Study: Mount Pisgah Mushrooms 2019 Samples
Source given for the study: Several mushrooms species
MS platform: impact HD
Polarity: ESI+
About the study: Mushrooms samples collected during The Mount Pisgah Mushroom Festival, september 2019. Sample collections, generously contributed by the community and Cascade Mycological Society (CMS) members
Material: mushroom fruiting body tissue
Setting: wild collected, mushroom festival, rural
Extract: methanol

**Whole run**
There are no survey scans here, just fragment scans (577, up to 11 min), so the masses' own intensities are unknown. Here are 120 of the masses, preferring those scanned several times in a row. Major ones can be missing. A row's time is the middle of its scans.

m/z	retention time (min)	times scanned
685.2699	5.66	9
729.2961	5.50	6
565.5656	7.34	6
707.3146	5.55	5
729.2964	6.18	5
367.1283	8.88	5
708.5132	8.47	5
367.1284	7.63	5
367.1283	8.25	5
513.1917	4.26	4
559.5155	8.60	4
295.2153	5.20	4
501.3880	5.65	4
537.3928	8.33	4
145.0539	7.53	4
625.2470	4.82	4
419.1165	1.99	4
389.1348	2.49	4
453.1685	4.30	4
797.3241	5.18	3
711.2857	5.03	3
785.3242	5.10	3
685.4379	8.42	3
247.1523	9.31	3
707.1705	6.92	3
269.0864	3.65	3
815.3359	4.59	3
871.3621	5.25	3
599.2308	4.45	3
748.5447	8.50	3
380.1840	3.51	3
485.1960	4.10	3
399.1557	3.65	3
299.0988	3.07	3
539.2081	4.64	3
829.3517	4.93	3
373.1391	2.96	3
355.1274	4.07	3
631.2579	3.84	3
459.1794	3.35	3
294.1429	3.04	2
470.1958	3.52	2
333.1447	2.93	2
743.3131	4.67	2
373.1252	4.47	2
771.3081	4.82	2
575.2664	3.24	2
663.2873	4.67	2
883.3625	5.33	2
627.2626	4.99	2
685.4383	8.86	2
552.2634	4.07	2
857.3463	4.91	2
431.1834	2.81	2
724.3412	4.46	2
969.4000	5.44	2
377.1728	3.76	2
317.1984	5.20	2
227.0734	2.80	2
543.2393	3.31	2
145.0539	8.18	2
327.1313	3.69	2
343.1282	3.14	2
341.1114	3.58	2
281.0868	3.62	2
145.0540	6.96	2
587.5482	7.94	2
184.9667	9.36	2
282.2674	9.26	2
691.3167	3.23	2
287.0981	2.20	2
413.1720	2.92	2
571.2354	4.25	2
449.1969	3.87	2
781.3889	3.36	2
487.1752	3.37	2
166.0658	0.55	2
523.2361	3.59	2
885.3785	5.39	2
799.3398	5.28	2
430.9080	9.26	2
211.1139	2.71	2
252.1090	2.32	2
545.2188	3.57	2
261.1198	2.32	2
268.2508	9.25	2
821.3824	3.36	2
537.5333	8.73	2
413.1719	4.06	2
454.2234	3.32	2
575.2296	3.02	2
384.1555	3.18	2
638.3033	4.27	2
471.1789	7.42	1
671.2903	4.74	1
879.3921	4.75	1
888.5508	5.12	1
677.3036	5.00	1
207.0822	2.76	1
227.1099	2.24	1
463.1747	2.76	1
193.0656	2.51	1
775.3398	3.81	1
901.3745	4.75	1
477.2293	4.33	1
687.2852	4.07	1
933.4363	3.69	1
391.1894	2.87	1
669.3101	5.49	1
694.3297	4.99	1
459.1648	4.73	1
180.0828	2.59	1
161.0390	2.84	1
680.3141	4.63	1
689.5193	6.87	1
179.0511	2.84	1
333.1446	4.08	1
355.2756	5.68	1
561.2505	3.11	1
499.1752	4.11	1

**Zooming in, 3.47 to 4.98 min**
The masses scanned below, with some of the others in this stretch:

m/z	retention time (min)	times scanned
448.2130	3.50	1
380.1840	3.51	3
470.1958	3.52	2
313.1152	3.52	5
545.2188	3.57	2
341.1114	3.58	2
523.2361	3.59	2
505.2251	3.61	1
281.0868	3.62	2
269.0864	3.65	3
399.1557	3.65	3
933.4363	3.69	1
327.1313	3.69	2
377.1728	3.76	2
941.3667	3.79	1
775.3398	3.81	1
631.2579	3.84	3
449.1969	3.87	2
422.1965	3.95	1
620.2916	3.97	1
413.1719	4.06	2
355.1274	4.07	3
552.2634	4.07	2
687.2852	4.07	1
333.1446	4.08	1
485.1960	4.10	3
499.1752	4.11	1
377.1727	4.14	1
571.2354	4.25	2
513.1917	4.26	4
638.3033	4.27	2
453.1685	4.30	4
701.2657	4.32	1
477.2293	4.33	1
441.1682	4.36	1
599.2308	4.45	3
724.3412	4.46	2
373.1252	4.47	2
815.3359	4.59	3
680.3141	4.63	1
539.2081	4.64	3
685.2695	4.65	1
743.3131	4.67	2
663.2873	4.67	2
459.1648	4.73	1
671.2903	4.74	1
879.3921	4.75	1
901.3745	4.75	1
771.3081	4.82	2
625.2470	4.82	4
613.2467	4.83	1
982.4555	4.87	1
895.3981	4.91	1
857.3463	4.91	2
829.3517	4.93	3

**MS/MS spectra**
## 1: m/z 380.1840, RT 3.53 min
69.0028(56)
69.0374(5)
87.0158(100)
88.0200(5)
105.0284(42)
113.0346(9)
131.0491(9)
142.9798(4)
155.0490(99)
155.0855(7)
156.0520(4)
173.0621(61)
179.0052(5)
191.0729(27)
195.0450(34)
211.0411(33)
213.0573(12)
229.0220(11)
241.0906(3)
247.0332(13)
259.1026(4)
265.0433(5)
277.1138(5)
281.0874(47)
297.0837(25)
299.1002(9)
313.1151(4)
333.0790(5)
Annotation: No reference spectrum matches. No confident formula. Small ions: 155.0855 C12H11+, 113.0346 C4H5N2O2+.

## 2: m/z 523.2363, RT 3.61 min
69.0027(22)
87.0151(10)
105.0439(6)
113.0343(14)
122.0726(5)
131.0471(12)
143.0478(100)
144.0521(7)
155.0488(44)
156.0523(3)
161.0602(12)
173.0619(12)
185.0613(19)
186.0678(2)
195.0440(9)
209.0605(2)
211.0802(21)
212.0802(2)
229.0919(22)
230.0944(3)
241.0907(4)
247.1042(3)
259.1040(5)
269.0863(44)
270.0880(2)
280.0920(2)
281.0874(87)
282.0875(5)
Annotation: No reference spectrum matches. No confident formula. Small ions: 113.0343 C4H5N2O2+, 105.0439 C6H5N2+.

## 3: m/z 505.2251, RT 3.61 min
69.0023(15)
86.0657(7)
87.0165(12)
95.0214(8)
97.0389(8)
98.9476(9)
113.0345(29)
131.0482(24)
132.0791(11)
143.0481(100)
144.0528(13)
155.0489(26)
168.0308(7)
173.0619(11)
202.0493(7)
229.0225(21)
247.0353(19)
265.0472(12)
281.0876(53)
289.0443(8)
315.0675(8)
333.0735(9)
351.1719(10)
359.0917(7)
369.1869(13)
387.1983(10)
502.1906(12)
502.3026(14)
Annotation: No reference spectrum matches. No confident formula. Small ions: 113.0345 C4H5N2O2+, 97.0389 C4H5N2O+.

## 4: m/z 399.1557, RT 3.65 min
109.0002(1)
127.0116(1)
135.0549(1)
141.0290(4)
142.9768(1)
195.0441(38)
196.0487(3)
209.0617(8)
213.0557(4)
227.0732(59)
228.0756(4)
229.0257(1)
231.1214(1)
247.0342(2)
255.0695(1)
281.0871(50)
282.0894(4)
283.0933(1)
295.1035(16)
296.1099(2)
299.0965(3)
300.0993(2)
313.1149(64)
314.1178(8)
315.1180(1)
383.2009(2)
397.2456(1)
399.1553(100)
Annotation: Tentative composition C21H23N2O6+. This scan alone may not settle the call.

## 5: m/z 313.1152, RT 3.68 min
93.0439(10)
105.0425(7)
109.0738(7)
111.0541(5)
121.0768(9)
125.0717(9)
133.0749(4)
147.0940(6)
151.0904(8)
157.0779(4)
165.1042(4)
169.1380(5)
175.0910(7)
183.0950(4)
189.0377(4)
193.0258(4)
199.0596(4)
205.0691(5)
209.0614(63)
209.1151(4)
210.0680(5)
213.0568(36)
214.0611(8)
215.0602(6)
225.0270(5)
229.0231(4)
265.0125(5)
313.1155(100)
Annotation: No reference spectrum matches. No confident formula. Small ions: 125.0717 C6H9N2O+, 93.0439 C5H5N2+.

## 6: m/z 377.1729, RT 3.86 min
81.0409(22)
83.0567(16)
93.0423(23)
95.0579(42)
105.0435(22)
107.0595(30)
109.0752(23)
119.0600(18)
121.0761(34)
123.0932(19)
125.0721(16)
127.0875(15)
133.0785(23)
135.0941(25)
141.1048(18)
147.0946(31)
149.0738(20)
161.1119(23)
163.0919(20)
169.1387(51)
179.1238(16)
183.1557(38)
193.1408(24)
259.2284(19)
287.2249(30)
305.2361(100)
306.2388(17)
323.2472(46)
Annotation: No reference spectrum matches. No confident formula. Small ions: 121.0761 C7H9N2+, 119.0600 C7H7N2+, 109.0752 C6H9N2+, 107.0595 C6H7N2+.

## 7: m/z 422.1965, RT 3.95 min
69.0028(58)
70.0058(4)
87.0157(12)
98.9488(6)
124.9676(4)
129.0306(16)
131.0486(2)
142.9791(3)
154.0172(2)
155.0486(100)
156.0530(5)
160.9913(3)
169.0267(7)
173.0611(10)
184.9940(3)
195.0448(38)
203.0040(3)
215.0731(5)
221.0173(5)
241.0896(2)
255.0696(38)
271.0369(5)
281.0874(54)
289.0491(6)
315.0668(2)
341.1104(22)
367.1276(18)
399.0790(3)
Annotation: Tentative composition C25H28NO5+. Much of the strong signal is not assigned to this ion.

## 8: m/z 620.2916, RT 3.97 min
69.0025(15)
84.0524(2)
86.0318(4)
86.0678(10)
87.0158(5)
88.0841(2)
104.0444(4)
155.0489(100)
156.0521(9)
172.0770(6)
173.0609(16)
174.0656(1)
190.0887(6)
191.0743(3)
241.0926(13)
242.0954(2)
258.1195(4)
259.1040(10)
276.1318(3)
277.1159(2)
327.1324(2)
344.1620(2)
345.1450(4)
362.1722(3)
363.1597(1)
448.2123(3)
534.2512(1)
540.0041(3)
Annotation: Tentative composition C33H42N5O5S+. Estimated probability 0.59.
Fragment ions:
  259.1040: C9H15N4O5+
  241.0926: C9H13N4O4+
  190.0887: C8H16NO2S+

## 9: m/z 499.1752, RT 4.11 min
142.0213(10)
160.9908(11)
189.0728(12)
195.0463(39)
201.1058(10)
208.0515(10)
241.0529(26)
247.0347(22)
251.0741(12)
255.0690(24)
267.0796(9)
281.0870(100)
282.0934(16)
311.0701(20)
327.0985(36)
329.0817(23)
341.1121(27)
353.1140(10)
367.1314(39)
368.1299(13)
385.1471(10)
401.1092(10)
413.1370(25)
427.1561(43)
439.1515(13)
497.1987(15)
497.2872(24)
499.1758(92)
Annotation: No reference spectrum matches. No confident formula. Precursor loses C2H4O2 to 439.1515, C5H8O4 to 367.1314.

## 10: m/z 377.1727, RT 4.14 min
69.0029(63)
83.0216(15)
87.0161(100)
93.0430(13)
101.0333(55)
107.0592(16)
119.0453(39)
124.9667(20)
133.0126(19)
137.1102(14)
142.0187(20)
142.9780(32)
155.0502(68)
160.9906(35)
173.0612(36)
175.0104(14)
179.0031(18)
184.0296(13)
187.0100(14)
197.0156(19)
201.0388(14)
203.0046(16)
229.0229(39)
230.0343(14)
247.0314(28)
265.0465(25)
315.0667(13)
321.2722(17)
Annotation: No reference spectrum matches. No confident formula.

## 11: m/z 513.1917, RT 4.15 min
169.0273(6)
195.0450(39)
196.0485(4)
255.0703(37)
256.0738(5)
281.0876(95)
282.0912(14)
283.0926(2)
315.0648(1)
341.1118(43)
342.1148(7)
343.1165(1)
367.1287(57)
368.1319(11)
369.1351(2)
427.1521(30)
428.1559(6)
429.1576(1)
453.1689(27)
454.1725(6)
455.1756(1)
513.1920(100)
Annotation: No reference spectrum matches. Ranked ion formulas (unconfirmed): C23H33N2O9S+ 0.13. Precursor loses C2H4O2 to 453.1689.

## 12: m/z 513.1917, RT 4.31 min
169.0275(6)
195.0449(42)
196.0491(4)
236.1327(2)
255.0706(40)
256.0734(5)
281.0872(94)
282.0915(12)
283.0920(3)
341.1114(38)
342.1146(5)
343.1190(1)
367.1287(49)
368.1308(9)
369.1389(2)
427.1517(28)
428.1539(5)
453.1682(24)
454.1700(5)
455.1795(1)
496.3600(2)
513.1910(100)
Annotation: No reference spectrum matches. Ranked ion formulas (unconfirmed): C23H33N2O9S+ 0.14. Precursor loses C2H4O2 to 453.1682.

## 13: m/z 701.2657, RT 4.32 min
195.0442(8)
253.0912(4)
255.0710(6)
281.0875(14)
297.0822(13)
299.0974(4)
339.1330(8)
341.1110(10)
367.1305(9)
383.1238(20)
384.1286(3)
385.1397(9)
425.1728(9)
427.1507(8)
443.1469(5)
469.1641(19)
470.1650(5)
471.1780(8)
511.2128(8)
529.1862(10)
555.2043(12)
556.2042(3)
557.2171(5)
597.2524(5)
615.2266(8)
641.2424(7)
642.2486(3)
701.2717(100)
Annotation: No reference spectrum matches. Ranked ion formulas (unconfirmed): C26H46N4O16P+ 0.24. Precursor loses C2H4O2 to 641.2424, C6H10O4 to 555.2043.

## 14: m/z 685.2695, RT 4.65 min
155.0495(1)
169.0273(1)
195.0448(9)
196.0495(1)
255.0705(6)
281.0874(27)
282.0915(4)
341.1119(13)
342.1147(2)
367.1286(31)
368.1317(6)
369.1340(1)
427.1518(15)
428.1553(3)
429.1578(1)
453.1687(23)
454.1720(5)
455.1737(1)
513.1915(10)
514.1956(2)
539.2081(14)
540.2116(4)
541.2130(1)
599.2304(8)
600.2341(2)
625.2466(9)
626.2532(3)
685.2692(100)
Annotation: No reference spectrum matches. Ranked ion formulas (unconfirmed): C26H46N4O15P+ 0.11. Precursor loses C2H4O2 to 625.2466, C6H10O4 to 539.2081.

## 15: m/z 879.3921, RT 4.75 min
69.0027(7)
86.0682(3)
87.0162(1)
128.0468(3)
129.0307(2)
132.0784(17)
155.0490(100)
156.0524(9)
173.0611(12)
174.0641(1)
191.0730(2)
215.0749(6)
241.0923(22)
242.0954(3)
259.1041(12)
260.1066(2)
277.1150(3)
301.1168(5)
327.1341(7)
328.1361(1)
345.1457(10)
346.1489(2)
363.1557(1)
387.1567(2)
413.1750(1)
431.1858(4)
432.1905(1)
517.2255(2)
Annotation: [M+H]+ of C40H62O21; best candidate, uncertain: CC(O)CC(=O)OC(C)CC(=O)OC(C)CC(=O)OC(C)CC(=O)OC(C)CC(=O)OC(C)CC(=O)OC(C)CC(=O)OC(C)CC(=O)OC(C)CC(=O)OC(C)CC(=O)O. Another ion of the same compound would help confirm this. Estimated probability 0.69.
Fragment ions:
  431.1858: C27H27O5+
  241.0923: C8H17O8+
  155.0490: C11H7O+

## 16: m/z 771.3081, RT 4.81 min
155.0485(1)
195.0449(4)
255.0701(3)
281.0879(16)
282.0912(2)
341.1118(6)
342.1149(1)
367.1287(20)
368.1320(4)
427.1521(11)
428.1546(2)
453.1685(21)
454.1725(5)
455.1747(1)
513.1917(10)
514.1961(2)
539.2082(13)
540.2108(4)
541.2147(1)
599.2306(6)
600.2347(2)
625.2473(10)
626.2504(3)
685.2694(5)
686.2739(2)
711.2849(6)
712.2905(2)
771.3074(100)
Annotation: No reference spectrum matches. No confident formula. Precursor loses C2H4O2 to 711.2849, C6H10O4 to 625.2473.

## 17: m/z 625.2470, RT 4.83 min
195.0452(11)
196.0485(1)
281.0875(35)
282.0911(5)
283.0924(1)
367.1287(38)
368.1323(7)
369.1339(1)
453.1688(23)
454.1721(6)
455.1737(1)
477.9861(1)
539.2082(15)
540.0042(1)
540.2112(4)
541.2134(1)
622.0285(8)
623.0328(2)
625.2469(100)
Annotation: Tentative composition C30H41O14+. This scan alone may not settle the call.

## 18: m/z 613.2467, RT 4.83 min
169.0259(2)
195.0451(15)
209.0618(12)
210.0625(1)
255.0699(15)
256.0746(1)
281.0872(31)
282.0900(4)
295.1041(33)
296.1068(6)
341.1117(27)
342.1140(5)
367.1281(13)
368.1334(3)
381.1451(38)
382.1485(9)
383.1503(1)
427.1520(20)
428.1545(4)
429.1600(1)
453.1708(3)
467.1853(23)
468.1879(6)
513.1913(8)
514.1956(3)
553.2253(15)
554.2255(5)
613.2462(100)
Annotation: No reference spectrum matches. No confident formula. Precursor loses C2H4O2 to 553.2253, C6H10O4 to 467.1853.

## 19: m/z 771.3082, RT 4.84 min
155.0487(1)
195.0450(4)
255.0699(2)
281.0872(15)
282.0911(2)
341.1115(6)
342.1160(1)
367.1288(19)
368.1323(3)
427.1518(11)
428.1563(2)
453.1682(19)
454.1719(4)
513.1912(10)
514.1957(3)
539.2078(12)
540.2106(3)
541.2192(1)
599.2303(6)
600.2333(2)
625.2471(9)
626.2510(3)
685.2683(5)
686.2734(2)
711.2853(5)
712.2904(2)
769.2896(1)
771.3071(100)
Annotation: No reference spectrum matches. No confident formula. Precursor loses C2H4O2 to 711.2853, C6H10O4 to 625.2471.

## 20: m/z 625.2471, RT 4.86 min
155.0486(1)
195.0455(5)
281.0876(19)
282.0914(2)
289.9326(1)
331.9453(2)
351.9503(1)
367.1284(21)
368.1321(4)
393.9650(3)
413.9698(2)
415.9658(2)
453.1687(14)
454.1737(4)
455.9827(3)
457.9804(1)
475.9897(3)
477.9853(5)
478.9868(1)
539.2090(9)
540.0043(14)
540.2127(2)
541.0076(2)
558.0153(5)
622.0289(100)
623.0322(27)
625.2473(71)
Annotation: Tentative composition C30H41O14+. This scan alone may not settle the call. Much of the strong signal is not assigned to this ion.

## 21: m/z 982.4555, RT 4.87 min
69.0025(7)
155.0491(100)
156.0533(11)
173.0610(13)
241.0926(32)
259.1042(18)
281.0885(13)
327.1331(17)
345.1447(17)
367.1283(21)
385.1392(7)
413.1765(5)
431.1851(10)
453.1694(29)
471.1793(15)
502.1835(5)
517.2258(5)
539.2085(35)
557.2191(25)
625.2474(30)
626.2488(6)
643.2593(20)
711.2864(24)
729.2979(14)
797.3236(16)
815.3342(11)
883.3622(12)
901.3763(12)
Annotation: Tentative composition C44H72NO23+. Another ion of the same compound would help confirm this. Estimated probability 0.72.
Fragment ions:
  901.3763: C38H63NO23+•
  883.3622: C42H59O20+
  729.2979: C34H49O17+
  643.2593: C30H43O15+
  625.2474: C30H41O14+
  517.2258: C24H37O12+
  471.1793: C29H27O6+
  453.1694: C29H25O5+
  431.1851: C27H27O5+
  413.1765: C27H25O4+
  281.0885: C13H15NO6+•
  259.1042: C11H17NO6+•
  241.0926: C8H17O8+
  155.0491: C11H7O+

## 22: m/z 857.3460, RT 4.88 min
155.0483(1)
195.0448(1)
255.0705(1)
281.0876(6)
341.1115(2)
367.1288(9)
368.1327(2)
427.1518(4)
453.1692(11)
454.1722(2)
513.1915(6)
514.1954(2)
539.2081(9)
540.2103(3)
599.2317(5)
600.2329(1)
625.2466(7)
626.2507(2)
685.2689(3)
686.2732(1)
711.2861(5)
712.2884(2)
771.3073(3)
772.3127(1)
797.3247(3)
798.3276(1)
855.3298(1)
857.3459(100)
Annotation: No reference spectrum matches. No confident formula. Precursor loses C2H4O2 to 797.3247, C6H10O4 to 711.2861.

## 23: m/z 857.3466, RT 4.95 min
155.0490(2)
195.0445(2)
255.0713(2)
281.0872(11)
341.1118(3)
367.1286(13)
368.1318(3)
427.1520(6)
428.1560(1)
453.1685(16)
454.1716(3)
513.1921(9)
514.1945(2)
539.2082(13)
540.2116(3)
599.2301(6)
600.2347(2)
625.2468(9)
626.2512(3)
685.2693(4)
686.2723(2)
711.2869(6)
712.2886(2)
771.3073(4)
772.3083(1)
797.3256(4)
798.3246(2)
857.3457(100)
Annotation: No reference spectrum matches. No confident formula. Precursor loses C2H4O2 to 797.3256, C6H10O4 to 711.2869.

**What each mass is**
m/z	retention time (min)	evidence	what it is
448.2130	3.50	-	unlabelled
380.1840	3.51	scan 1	unlabelled
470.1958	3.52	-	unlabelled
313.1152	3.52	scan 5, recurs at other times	unlabelled (perhaps background, or a peak's tail)
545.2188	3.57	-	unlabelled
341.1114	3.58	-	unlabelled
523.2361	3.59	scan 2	unlabelled
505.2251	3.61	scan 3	unlabelled
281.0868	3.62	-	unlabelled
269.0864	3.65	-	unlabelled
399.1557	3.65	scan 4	tentatively C21H23N2O6+
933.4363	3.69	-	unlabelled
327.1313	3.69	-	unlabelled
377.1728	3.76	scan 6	unlabelled
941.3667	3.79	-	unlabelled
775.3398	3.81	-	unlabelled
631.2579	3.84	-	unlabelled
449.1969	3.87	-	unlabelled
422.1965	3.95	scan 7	tentatively C25H28NO5+ (the spectrum may be mixed)
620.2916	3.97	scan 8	tentatively C33H42N5O5S+
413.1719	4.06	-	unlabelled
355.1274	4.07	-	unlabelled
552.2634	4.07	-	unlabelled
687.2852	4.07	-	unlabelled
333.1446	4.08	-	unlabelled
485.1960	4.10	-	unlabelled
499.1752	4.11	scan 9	unlabelled
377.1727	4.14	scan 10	unlabelled
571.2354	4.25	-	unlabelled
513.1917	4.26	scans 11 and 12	unlabelled
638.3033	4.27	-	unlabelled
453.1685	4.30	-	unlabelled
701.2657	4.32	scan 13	unlabelled
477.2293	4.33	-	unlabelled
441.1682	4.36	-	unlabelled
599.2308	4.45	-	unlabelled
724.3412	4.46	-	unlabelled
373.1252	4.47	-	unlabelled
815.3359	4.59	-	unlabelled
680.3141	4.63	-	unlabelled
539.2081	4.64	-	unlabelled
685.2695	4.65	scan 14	unlabelled
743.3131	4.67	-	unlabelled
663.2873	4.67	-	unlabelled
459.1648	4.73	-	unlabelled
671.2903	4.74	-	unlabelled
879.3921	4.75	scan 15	tentatively CC(O)CC(=O)OC(C)CC(=O)OC(C)CC(=O)OC(C)CC(=O)OC(C)CC(=O)OC(C)CC(=O)OC(C)CC(=O)OC(C)CC(=O)OC(C)CC(=O)OC(C)CC(=O)O, C40H62O21 [M+H]+
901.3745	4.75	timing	probably [M+Na]+ of the molecule that gives 879.3921 (C40H62O21)
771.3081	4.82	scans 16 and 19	unlabelled
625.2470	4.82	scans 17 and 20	tentatively C30H41O14+
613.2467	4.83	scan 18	unlabelled
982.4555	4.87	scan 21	tentatively C44H72NO23+
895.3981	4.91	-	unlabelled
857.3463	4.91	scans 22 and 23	unlabelled
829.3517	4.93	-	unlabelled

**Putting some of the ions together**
- At 4.75 min, 2 masses probably come from one molecule, tentatively CC(O)CC(=O)OC(C)CC(=O)OC(C)CC(=O)OC(C)CC(=O)OC(C)CC(=O)OC(C)CC(=O)OC(C)CC(=O)OC(C)CC(=O)OC(C)CC(=O)OC(C)CC(=O)O (C40H62O21): 879.3921 [M+H]+ and 901.3745 [M+Na]+.